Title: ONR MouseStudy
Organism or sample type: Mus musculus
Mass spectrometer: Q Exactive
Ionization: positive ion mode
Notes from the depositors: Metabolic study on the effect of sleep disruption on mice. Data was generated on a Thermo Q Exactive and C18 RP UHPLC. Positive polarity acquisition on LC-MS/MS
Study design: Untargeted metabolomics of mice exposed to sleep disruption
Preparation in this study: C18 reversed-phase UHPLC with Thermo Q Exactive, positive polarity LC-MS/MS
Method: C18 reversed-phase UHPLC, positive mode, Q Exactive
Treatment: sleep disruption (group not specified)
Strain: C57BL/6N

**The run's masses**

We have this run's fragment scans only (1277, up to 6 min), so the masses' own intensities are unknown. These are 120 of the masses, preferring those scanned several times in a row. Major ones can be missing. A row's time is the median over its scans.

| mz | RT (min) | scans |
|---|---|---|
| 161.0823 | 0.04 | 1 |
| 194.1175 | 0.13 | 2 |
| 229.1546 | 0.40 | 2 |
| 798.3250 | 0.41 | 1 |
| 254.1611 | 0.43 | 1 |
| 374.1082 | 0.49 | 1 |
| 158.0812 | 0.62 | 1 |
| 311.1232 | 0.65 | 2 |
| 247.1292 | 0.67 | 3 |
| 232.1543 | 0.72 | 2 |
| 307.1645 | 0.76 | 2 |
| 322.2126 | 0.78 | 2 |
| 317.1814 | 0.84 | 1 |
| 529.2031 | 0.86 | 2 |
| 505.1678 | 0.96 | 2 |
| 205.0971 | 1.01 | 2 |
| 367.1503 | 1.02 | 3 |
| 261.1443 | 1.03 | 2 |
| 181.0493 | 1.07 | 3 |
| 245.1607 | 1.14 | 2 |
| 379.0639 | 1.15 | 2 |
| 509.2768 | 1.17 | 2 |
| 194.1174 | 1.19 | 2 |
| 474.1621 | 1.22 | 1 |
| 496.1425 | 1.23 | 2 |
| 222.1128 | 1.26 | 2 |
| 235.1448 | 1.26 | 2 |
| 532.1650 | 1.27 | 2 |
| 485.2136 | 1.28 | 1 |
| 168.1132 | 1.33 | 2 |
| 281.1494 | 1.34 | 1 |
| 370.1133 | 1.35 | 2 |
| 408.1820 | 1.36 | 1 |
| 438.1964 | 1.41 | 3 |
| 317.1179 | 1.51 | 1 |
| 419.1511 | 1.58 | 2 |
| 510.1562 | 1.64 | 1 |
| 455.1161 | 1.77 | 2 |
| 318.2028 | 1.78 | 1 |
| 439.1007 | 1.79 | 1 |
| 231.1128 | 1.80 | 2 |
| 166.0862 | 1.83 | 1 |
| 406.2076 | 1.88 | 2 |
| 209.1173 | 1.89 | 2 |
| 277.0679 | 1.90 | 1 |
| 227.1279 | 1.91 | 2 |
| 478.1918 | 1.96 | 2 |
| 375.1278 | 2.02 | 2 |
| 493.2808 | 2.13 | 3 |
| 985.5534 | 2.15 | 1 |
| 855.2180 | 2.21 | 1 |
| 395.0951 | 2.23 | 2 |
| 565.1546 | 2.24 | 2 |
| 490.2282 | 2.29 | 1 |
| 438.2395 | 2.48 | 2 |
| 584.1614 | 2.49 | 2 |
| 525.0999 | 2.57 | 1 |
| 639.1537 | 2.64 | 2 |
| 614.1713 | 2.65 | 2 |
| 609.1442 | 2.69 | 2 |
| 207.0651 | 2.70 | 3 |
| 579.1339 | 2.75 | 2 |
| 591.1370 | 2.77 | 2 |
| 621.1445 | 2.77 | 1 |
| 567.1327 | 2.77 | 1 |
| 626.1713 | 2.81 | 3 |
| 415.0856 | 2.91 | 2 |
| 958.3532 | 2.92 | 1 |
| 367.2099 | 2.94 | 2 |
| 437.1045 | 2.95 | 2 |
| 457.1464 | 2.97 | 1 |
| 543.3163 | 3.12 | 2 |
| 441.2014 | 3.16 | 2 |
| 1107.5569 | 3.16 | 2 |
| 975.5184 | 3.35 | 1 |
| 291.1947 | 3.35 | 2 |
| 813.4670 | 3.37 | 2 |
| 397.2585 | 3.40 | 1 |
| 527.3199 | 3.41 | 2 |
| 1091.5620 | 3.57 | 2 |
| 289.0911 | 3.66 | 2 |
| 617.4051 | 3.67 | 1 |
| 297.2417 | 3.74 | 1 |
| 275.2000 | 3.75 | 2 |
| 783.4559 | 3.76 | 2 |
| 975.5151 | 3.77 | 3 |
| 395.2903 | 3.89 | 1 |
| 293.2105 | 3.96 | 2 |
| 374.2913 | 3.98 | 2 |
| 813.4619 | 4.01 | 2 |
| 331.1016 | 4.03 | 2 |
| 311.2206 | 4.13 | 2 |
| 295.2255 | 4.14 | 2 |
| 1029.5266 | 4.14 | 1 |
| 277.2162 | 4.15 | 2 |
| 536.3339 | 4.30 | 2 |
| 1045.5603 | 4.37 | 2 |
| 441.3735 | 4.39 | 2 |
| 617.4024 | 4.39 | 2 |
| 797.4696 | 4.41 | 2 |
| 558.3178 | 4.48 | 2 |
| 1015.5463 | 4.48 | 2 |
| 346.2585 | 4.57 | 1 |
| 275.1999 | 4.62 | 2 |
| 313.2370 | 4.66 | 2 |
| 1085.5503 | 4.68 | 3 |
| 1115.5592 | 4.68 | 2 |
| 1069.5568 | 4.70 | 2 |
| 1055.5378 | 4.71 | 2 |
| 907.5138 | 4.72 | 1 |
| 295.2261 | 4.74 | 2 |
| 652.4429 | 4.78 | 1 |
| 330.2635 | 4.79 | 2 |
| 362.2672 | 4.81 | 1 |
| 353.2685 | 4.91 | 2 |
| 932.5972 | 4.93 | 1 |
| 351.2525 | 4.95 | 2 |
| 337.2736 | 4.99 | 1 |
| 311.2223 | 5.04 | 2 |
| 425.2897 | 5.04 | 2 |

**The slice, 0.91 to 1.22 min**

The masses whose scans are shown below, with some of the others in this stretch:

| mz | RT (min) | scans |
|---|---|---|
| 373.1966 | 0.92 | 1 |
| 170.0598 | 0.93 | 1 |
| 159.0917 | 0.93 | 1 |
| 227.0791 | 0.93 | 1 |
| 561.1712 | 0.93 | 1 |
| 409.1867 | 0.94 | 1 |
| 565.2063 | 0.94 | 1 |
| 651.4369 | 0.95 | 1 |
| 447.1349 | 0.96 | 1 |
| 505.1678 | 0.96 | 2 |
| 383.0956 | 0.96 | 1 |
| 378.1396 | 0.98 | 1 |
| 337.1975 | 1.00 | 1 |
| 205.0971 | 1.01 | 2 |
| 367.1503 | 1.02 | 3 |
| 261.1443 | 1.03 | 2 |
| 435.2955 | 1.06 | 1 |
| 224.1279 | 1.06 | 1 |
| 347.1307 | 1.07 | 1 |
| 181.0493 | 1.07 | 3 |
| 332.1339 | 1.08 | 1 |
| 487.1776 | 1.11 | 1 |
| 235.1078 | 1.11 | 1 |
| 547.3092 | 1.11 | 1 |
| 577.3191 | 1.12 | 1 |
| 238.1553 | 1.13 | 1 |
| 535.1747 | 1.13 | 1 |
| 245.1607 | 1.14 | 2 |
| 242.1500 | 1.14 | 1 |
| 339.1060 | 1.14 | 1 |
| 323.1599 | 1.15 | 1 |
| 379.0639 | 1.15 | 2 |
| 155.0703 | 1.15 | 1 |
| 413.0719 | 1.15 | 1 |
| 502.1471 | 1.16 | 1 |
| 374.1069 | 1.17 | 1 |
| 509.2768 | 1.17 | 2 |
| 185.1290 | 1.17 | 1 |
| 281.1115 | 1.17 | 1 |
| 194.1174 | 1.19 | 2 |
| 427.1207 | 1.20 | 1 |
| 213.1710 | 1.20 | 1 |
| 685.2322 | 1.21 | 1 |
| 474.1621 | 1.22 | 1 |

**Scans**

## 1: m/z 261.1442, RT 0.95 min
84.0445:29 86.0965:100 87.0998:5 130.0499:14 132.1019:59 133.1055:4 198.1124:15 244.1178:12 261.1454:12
Putatively gamma-Glutamylleucine (C11H20N2O5, [M+H]+): CC(C)CC(NC(=O)CCC(N)C(=O)O)C(=O)O A positional isomer or stereoisomer could give the same spectrum.
Peak assignments:
- m/z 84.0445 C4H6NO+
- m/z 86.0965 C5H12N+
- m/z 130.0499 C5H8NO3+
- m/z 132.1019 C6H14NO2+
- m/z 198.1124 C10H16NO3+ (loss of CH5NO2)
- m/z 244.1178 C11H18NO5+ (loss of NH3)
- m/z 261.1454 C11H21N2O5+ precursor

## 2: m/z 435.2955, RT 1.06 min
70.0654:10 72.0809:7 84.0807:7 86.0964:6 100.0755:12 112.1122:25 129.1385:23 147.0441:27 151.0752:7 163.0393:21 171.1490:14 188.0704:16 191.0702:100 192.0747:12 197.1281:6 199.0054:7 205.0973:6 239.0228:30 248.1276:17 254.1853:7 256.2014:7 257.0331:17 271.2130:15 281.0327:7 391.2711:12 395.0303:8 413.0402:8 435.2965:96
Ion formula probably C23H39N4O4+. A better scan would help confirm this.
Peak assignments:
- m/z 70.0654 C4H8N+
- m/z 72.0809 C4H10N+
- m/z 84.0807 C5H10N+
- m/z 86.0964 C5H12N+
- m/z 100.0755 C5H10NO+
- m/z 112.1122 C7H14N+
- m/z 129.1385 C7H17N2+
- m/z 147.0441 C9H7O2+
- m/z 151.0752 C9H11O2+
- m/z 163.0393 C9H7O3+
- m/z 171.1490 C9H19N2O+
- m/z 188.0704 C11H10NO2+
- m/z 191.0702 C11H11O3+
- m/z 197.1281 C10H17N2O2+
- m/z 205.0973 C11H13N2O2+
- m/z 248.1276 C14H18NO3+
- m/z 254.1853 C13H24N3O2+
- m/z 256.2014 C13H26N3O2+
- m/z 271.2130 C13H27N4O2+
- m/z 391.2711 C21H35N4O3+ (loss of C2H4O)
- m/z 435.2965 C23H39N4O4+ precursor

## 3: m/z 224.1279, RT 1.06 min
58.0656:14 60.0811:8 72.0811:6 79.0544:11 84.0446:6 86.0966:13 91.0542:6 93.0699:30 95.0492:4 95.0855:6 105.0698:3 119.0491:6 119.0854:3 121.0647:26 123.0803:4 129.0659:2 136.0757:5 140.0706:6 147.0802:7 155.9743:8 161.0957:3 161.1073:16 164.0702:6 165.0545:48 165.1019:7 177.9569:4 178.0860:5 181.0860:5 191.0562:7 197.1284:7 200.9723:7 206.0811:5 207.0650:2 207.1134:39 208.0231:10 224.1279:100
Ion formula probably C12H18NO3+. A better scan would help confirm this.
Peak assignments:
- m/z 58.0656 C3H8N+
- m/z 60.0811 C3H10N+
- m/z 72.0811 C4H10N+
- m/z 79.0544 C6H7+
- m/z 84.0446 C4H6NO+
- m/z 86.0966 C5H12N+
- m/z 91.0542 C7H7+
- m/z 93.0699 C7H9+
- m/z 95.0492 C6H7O+
- m/z 95.0855 C7H11+
- m/z 105.0698 C8H9+
- m/z 119.0491 C8H7O+
- m/z 119.0854 C9H11+
- m/z 121.0647 C8H9O+
- m/z 123.0803 C8H11O+
- m/z 136.0757 C8H10NO+ (loss of C4H8O2)
- m/z 140.0706 C7H10NO2+ (loss of C5H8O)
- m/z 147.0802 C10H11O+ (loss of C2H7NO2)
- m/z 161.0957 C11H13O+ (loss of CH5NO2)
- m/z 164.0702 C9H10NO2+ (loss of C3H8O)
- m/z 165.0545 C9H9O3+ (loss of C3H9N)
- m/z 178.0860 C10H12NO2+ (loss of C2H6O)
- m/z 181.0860 C10H13O3+ (loss of C2H5N)
- m/z 224.1279 C12H18NO3+ precursor

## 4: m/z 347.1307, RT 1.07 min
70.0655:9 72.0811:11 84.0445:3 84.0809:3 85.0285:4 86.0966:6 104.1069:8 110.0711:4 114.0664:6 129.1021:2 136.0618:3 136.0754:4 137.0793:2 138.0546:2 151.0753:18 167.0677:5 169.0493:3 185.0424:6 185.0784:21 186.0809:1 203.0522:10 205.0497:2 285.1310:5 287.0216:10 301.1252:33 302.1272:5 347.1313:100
Losses from the precursor: CH2O2 to 301.1252, C6H10O5 to 185.0784, C6H12O6 to 167.0677. Fragments with one fitting formula: 110.0711 C5H8N3+, 104.1069 C5H14NO+, 86.0966 C5H12N+, 85.0285 C4H5O2+, 84.0809 C5H10N+, 84.0445 C4H6NO+, 72.0811 C4H10N+, 70.0655 C4H8N+. Ranked ion formulas (unconfirmed): C11H19N6O7+ 0.25. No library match.

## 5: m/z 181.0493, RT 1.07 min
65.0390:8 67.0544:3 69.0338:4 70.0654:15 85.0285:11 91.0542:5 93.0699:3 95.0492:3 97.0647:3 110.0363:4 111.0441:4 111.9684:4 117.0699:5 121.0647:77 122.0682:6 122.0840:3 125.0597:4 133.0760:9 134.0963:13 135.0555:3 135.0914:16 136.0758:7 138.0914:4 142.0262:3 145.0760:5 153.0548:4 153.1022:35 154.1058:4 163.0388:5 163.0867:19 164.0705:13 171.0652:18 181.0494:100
Fragments with one fitting formula: 153.0548 C8H9O3+, 91.0542 C7H7+, 85.0285 C4H5O2+, 69.0338 C4H5O+, 65.0390 C5H5+. No confident formula. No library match.

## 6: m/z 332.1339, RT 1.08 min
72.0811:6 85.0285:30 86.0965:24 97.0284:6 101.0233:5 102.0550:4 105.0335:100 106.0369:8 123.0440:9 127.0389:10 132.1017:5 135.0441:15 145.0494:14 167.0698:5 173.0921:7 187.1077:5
Ion formula probably C14H22NO8+.
Peak assignments:
- m/z 85.0285 C4H5O2+
- m/z 97.0284 C5H5O2+
- m/z 101.0233 C4H5O3+
- m/z 105.0335 C7H5O+
- m/z 123.0440 C7H7O2+
- m/z 127.0389 C6H7O3+
- m/z 135.0441 C8H7O2+
- m/z 145.0494 C6H9O4+
- m/z 167.0698 C9H11O3+

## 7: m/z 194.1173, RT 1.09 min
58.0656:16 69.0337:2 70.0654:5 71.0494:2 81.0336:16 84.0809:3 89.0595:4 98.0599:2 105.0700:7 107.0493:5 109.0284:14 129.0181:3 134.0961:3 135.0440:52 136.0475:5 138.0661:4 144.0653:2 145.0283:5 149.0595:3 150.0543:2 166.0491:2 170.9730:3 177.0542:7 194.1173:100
The ion is C11H16NO2+.
Peak assignments:
- m/z 58.0656 C3H8N+
- m/z 69.0337 C4H5O+
- m/z 70.0654 C4H8N+
- m/z 71.0494 C4H7O+
- m/z 81.0336 C5H5O+
- m/z 84.0809 C5H10N+
- m/z 98.0599 C5H8NO+ (loss of C6H8O)
- m/z 105.0700 C8H9+ (loss of C3H7NO2)
- m/z 107.0493 C7H7O+ (loss of C4H9NO)
- m/z 109.0284 C6H5O2+ (loss of C5H11N)
- m/z 134.0961 C9H12N+ (loss of C2H4O2)
- m/z 135.0440 C8H7O2+ (loss of C3H9N)
- m/z 149.0595 C9H9O2+ (loss of C2H7N)
- m/z 150.0543 C8H8NO2+ (loss of C3H8)
- m/z 194.1173 C11H16NO2+ precursor

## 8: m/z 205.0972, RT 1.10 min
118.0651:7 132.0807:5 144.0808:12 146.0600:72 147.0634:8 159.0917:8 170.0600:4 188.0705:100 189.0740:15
Putatively Tryptophan (C11H12N2O2, [M+H]+): NC(Cc1c[nH]c2ccccc12)C(=O)O The isomer O=C(O)CNCc1c[nH]c2ccccc12 fits about as well.
Peak assignments:
- m/z 118.0651 C8H8N+ (loss of C3H5NO2)
- m/z 132.0807 C9H10N+ (loss of C2H3NO2)
- m/z 144.0808 C10H10N+ (loss of CH3NO2)
- m/z 146.0600 C9H8NO+ (loss of C2H5NO)
- m/z 159.0917 C10H11N2+ (loss of CH2O2)
- m/z 170.0600 C11H8NO+ (loss of H2O + NH3)
- m/z 188.0705 C11H10NO2+ (loss of NH3)

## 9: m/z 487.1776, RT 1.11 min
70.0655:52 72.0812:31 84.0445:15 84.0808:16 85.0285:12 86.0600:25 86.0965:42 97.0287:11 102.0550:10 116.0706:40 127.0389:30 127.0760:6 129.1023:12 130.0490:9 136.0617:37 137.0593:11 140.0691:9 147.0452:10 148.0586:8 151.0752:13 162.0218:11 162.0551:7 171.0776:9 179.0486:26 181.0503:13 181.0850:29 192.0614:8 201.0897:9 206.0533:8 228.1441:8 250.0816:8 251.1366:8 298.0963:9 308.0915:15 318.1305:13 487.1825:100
Fragments with one fitting formula: 130.0490 C5H8NO3+, 127.0760 C7H11O2+, 116.0706 C5H10NO2+, 102.0550 C4H8NO2+, 97.0287 C5H5O2+, 86.0965 C5H12N+, 86.0600 C4H8NO+, 85.0285 C4H5O2+, 84.0808 C5H10N+, 84.0445 C4H6NO+, 72.0812 C4H10N+, 70.0655 C4H8N+. No confident formula. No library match.

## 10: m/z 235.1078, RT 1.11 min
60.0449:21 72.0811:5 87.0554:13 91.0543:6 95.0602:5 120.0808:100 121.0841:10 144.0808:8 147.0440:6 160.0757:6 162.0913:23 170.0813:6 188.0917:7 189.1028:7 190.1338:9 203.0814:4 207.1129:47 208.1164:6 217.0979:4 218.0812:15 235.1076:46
The ion is C12H15N2O3+. Class: Carboxylic acids and derivatives.
Peak assignments:
- m/z 60.0449 C2H6NO+
- m/z 72.0811 C4H10N+
- m/z 87.0554 C3H7N2O+
- m/z 91.0543 C7H7+
- m/z 95.0602 C5H7N2+
- m/z 120.0808 C8H10N+
- m/z 144.0808 C10H10N+ (loss of C2H5NO3)
- m/z 147.0440 C9H7O2+ (loss of C3H8N2O)
- m/z 160.0757 C10H10NO+ (loss of C2H5NO2)
- m/z 162.0913 C10H12NO+ (loss of C2H3NO2)
- m/z 170.0813 C8H12NO3+ (loss of C4H3N)
- m/z 189.1028 C11H13N2O+ (loss of CH2O2)
- m/z 203.0814 C11H11N2O2+ (loss of CH4O)
- m/z 207.1129 C11H15N2O2+ (loss of CO)
- m/z 217.0979 C12H13N2O2+ (loss of H2O)
- m/z 218.0812 C12H12NO3+ (loss of NH3)
- m/z 235.1076 C12H15N2O3+ precursor

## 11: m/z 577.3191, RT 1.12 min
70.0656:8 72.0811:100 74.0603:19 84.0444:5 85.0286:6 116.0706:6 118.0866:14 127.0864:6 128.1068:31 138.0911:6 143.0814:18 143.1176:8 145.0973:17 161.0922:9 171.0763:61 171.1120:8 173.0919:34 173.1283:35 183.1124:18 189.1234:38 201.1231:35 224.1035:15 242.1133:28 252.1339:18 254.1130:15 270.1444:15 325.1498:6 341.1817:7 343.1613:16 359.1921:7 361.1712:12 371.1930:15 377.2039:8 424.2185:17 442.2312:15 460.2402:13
[M+H]+ of C24H44N6O10; a weak lead is CC(NC(=O)C(NC(=O)C(CO)NC(=O)C(NC(=O)C(N)C(C)C)C(C)O)C(C)O)C(=O)NC(C(=O)O)C(C)C or something close to it. Class: Carboxylic acids and derivatives. A better scan would help confirm this.
Peak assignments:
- m/z 70.0656 C4H8N+
- m/z 72.0811 C4H10N+
- m/z 74.0603 C3H8NO+
- m/z 84.0444 C4H6NO+
- m/z 85.0286 C4H5O2+
- m/z 116.0706 C5H10NO2+
- m/z 118.0866 C5H12NO2+
- m/z 127.0864 C6H11N2O+
- m/z 128.1068 C7H14NO+
- m/z 138.0911 C8H12NO+
- m/z 143.0814 C6H11N2O2+
- m/z 143.1176 C7H15N2O+
- m/z 145.0973 C6H13N2O2+
- m/z 161.0922 C6H13N2O3+
- m/z 171.0763 C7H11N2O3+
- m/z 171.1120 C8H15N2O2+
- m/z 173.0919 C7H13N2O3+
- m/z 173.1283 C8H17N2O2+
- m/z 183.1124 C9H15N2O2+
- m/z 189.1234 C8H17N2O3+
- m/z 201.1231 C9H17N2O3+
- m/z 224.1035 C10H14N3O3+
- m/z 242.1133 C10H16N3O4+
- m/z 252.1339 C12H18N3O3+
- m/z 254.1130 C11H16N3O4+
- m/z 270.1444 C12H20N3O4+
- m/z 361.1712 C14H25N4O7+
- m/z 377.2039 C15H29N4O7+
- m/z 424.2185 C18H34NO10+
- m/z 460.2402 C19H34N5O8+

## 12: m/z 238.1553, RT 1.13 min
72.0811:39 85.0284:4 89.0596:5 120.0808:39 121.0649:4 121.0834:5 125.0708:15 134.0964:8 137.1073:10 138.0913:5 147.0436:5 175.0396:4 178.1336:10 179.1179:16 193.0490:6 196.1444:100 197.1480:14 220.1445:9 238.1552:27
C12H20N3O2+; most likely C12H19N3O2 as [M+H]+. No structure assigned.
Peak assignments:
- m/z 72.0811 C4H10N+
- m/z 85.0284 C4H5O2+
- m/z 120.0808 C8H10N+
- m/z 121.0649 C8H9O+
- m/z 125.0708 C6H9N2O+
- m/z 134.0964 C9H12N+
- m/z 137.1073 C8H13N2+
- m/z 138.0913 C8H12NO+
- m/z 178.1336 C10H16N3+ (loss of C2H4O2)
- m/z 179.1179 C10H15N2O+ (loss of C2H5NO)
- m/z 196.1444 C10H18N3O+ (loss of C2H2O)
- m/z 220.1445 C12H18N3O+ (loss of H2O)
- m/z 238.1552 C12H20N3O2+ precursor

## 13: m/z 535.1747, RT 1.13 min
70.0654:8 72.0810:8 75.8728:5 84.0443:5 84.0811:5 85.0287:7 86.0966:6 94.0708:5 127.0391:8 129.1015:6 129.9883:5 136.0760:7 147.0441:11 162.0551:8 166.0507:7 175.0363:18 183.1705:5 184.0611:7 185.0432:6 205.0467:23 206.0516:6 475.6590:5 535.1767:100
Fragments with one fitting formula: 136.0760 C8H10NO+, 127.0391 C6H7O3+, 86.0966 C5H12N+, 85.0287 C4H5O2+, 84.0811 C5H10N+, 84.0443 C4H6NO+, 72.0810 C4H10N+, 70.0654 C4H8N+. No confident formula. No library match.

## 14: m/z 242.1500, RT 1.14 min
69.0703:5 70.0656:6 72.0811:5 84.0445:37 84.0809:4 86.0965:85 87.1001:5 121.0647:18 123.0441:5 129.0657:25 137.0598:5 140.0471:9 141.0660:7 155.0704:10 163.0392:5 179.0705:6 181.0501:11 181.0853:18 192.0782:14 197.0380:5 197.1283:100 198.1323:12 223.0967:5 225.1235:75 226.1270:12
[M+H]+ of C11H19N3O3; a weak lead is CC(C)CC1NC(=O)C(CCC(N)=O)NC1=O or something close to it. Class: Carboxylic acids and derivatives.
Peak assignments:
- m/z 69.0703 C5H9+
- m/z 70.0656 C4H8N+
- m/z 72.0811 C4H10N+
- m/z 84.0445 C4H6NO+
- m/z 84.0809 C5H10N+
- m/z 86.0965 C5H12N+
- m/z 121.0647 C8H9O+
- m/z 123.0441 C7H7O2+
- m/z 129.0657 C5H9N2O2+
- m/z 137.0598 C8H9O2+
- m/z 141.0660 C6H9N2O2+
- m/z 155.0704 C8H11O3+ (loss of C3H9N3)
- m/z 181.0853 C10H13O3+ (loss of CH7N3)
- m/z 197.1283 C10H17N2O2+ (loss of CH3NO)
- m/z 225.1235 C11H17N2O3+ (loss of NH3)

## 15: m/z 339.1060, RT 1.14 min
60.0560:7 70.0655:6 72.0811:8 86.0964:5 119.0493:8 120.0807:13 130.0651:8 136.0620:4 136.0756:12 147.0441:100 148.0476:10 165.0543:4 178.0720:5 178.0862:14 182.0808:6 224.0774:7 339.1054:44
Fragments with one fitting formula: 130.0651 C9H8N+, 120.0807 C8H10N+, 72.0811 C4H10N+, 70.0655 C4H8N+. Ranked ion formulas (unconfirmed): C10H20N4O7P+ 0.17. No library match.

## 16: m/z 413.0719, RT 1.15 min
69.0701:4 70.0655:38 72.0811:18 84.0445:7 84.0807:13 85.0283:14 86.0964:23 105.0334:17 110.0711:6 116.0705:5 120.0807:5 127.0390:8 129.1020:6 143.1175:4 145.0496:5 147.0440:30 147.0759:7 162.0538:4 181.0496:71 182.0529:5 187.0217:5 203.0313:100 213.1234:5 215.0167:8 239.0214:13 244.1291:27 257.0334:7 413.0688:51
Fragments with one fitting formula: 147.0759 C5H11N2O3+, 120.0807 C8H10N+, 110.0711 C5H8N3+, 86.0964 C5H12N+, 85.0283 C4H5O2+, 84.0807 C5H10N+, 84.0445 C4H6NO+, 72.0811 C4H10N+, 70.0655 C4H8N+. Ranked ion formulas (unconfirmed): C10H17N6O10S+ 0.16. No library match.

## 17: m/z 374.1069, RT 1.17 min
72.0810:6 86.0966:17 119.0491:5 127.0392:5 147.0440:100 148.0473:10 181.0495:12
Ion formula probably C15H20NO10+.
Peak assignments:
- m/z 119.0491 C8H7O+
- m/z 127.0392 C6H7O3+
- m/z 147.0440 C9H7O2+
- m/z 181.0495 C9H9O4+

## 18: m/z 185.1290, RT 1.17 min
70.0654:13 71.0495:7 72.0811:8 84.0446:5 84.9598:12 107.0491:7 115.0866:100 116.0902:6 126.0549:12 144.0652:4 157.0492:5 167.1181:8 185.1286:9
C9H17N2O2+; most likely C9H16N2O2 as [M+H]+. No structure assigned. Class: Carboxylic acids and derivatives.
Peak assignments:
- m/z 70.0654 C4H8N+
- m/z 71.0495 C4H7O+
- m/z 72.0811 C4H10N+
- m/z 84.0446 C4H6NO+
- m/z 107.0491 C7H7O+
- m/z 115.0866 C5H11N2O+ (loss of C4H6O)
- m/z 126.0549 C6H8NO2+ (loss of C3H9N)
- m/z 167.1181 C9H15N2O+ (loss of H2O)
- m/z 185.1286 C9H17N2O2+ precursor
Structure candidates for C9H16N2O2 [M+H]+, most likely first:
- 0.18 N-(2-oxopiperidin-3-yl)butanamide, CCCC(=O)NC1CCCNC1=O
- 0.82 something else

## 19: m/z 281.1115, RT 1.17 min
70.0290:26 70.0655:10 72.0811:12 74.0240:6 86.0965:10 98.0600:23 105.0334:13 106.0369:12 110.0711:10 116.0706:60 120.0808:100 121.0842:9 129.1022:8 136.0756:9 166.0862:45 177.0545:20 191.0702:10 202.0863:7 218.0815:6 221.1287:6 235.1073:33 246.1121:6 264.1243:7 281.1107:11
[M+H]+ of C13H16N2O5; a weak lead is Asp-Phe, NC(CC(=O)O)C(=O)NC(Cc1ccccc1)C(=O)O or something close to it.
Peak assignments:
- m/z 70.0290 C3H4NO+
- m/z 70.0655 C4H8N+
- m/z 72.0811 C4H10N+
- m/z 74.0240 C2H4NO2+
- m/z 86.0965 C5H12N+
- m/z 98.0600 C5H8NO+
- m/z 105.0334 C7H5O+
- m/z 116.0706 C5H10NO2+
- m/z 120.0808 C8H10N+
- m/z 129.1022 C6H13N2O+
- m/z 136.0756 C8H10NO+
- m/z 166.0862 C9H12NO2+
- m/z 177.0545 C10H9O3+
- m/z 191.0702 C11H11O3+ (loss of C2H6N2O2)
- m/z 202.0863 C12H12NO2+ (loss of CH5NO3)
- m/z 218.0815 C12H12NO3+ (loss of CH5NO2)
- m/z 235.1073 C12H15N2O3+ (loss of CH2O2)
- m/z 281.1107 C13H17N2O5+ precursor

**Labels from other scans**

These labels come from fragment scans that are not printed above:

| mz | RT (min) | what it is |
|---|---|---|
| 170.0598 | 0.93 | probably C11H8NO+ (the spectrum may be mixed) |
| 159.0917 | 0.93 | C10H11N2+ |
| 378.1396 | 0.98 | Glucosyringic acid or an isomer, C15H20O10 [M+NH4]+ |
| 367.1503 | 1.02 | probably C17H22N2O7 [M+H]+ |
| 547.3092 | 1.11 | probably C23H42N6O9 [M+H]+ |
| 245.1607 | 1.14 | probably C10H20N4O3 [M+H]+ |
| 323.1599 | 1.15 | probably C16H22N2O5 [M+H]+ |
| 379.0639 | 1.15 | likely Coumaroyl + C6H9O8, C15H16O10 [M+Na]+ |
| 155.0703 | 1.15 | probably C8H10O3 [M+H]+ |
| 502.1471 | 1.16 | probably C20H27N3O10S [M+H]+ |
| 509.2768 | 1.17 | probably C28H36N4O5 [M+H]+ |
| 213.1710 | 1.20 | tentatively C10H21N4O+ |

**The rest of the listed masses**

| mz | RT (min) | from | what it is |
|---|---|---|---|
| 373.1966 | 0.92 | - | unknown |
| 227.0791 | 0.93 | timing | probably [M+Na]+ of the molecule that gives 205.0971 (putatively Tryptophan or an isomer) |
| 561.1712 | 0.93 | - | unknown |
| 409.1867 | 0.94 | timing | probably [2M+H]+ of the molecule that gives 205.0971 (putatively Tryptophan or an isomer) |
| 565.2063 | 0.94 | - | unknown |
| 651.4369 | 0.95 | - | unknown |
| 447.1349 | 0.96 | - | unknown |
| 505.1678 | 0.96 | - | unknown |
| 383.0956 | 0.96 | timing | probably [M+Na]+ of the molecule that gives 378.1396 (Glucosyringic acid or an isomer) |
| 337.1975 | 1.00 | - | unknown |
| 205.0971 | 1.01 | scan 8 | putatively Tryptophan or an isomer, C11H12N2O2 [M+H]+ |
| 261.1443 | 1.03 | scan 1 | putatively gamma-Glutamylleucine or an isomer, C11H20N2O5 [M+H]+ |
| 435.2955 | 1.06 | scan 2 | tentatively C23H39N4O4+ |
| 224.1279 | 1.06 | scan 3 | tentatively C12H18NO3+ |
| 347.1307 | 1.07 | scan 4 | unknown |
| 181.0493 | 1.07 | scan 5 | unknown |
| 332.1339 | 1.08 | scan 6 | tentatively C14H22NO8+ |
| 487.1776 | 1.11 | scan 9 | unknown |
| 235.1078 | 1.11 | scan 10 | C12H15N2O3+ |
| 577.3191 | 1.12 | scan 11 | tentatively CC(NC(=O)C(NC(=O)C(CO)NC(=O)C(NC(=O)C(N)C(C)C)C(C)O)C(C)O)C(=O)NC(C(=O)O)C(C)C or an isomer, C24H44N6O10 [M+H]+ |
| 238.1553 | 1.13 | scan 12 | probably C12H19N3O2 [M+H]+ |
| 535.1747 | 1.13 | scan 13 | unknown |
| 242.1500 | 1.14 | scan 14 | tentatively CC(C)CC1NC(=O)C(CCC(N)=O)NC1=O or an isomer, C11H19N3O3 [M+H]+ |
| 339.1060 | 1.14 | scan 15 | unknown |
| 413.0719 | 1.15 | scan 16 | unknown |
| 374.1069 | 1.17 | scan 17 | tentatively C15H20NO10+ |
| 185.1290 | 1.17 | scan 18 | probably C9H16N2O2 [M+H]+ |
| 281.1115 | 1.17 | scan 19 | tentatively Asp-Phe or an isomer, C13H16N2O5 [M+H]+ |
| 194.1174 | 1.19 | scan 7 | C11H16NO2+ |
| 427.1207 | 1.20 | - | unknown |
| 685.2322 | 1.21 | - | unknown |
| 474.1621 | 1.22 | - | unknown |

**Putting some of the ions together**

- At 0.98 min, 2 masses probably come from one molecule, Glucosyringic acid or an isomer (C15H20O10): 378.1396 [M+NH4]+ and 383.0956 [M+Na]+.
- At 1.01 min, 3 masses probably come from one molecule, putatively Tryptophan or an isomer (C11H12N2O2): 205.0971 [M+H]+, 227.0791 [M+Na]+ and 409.1867 [2M+H]+.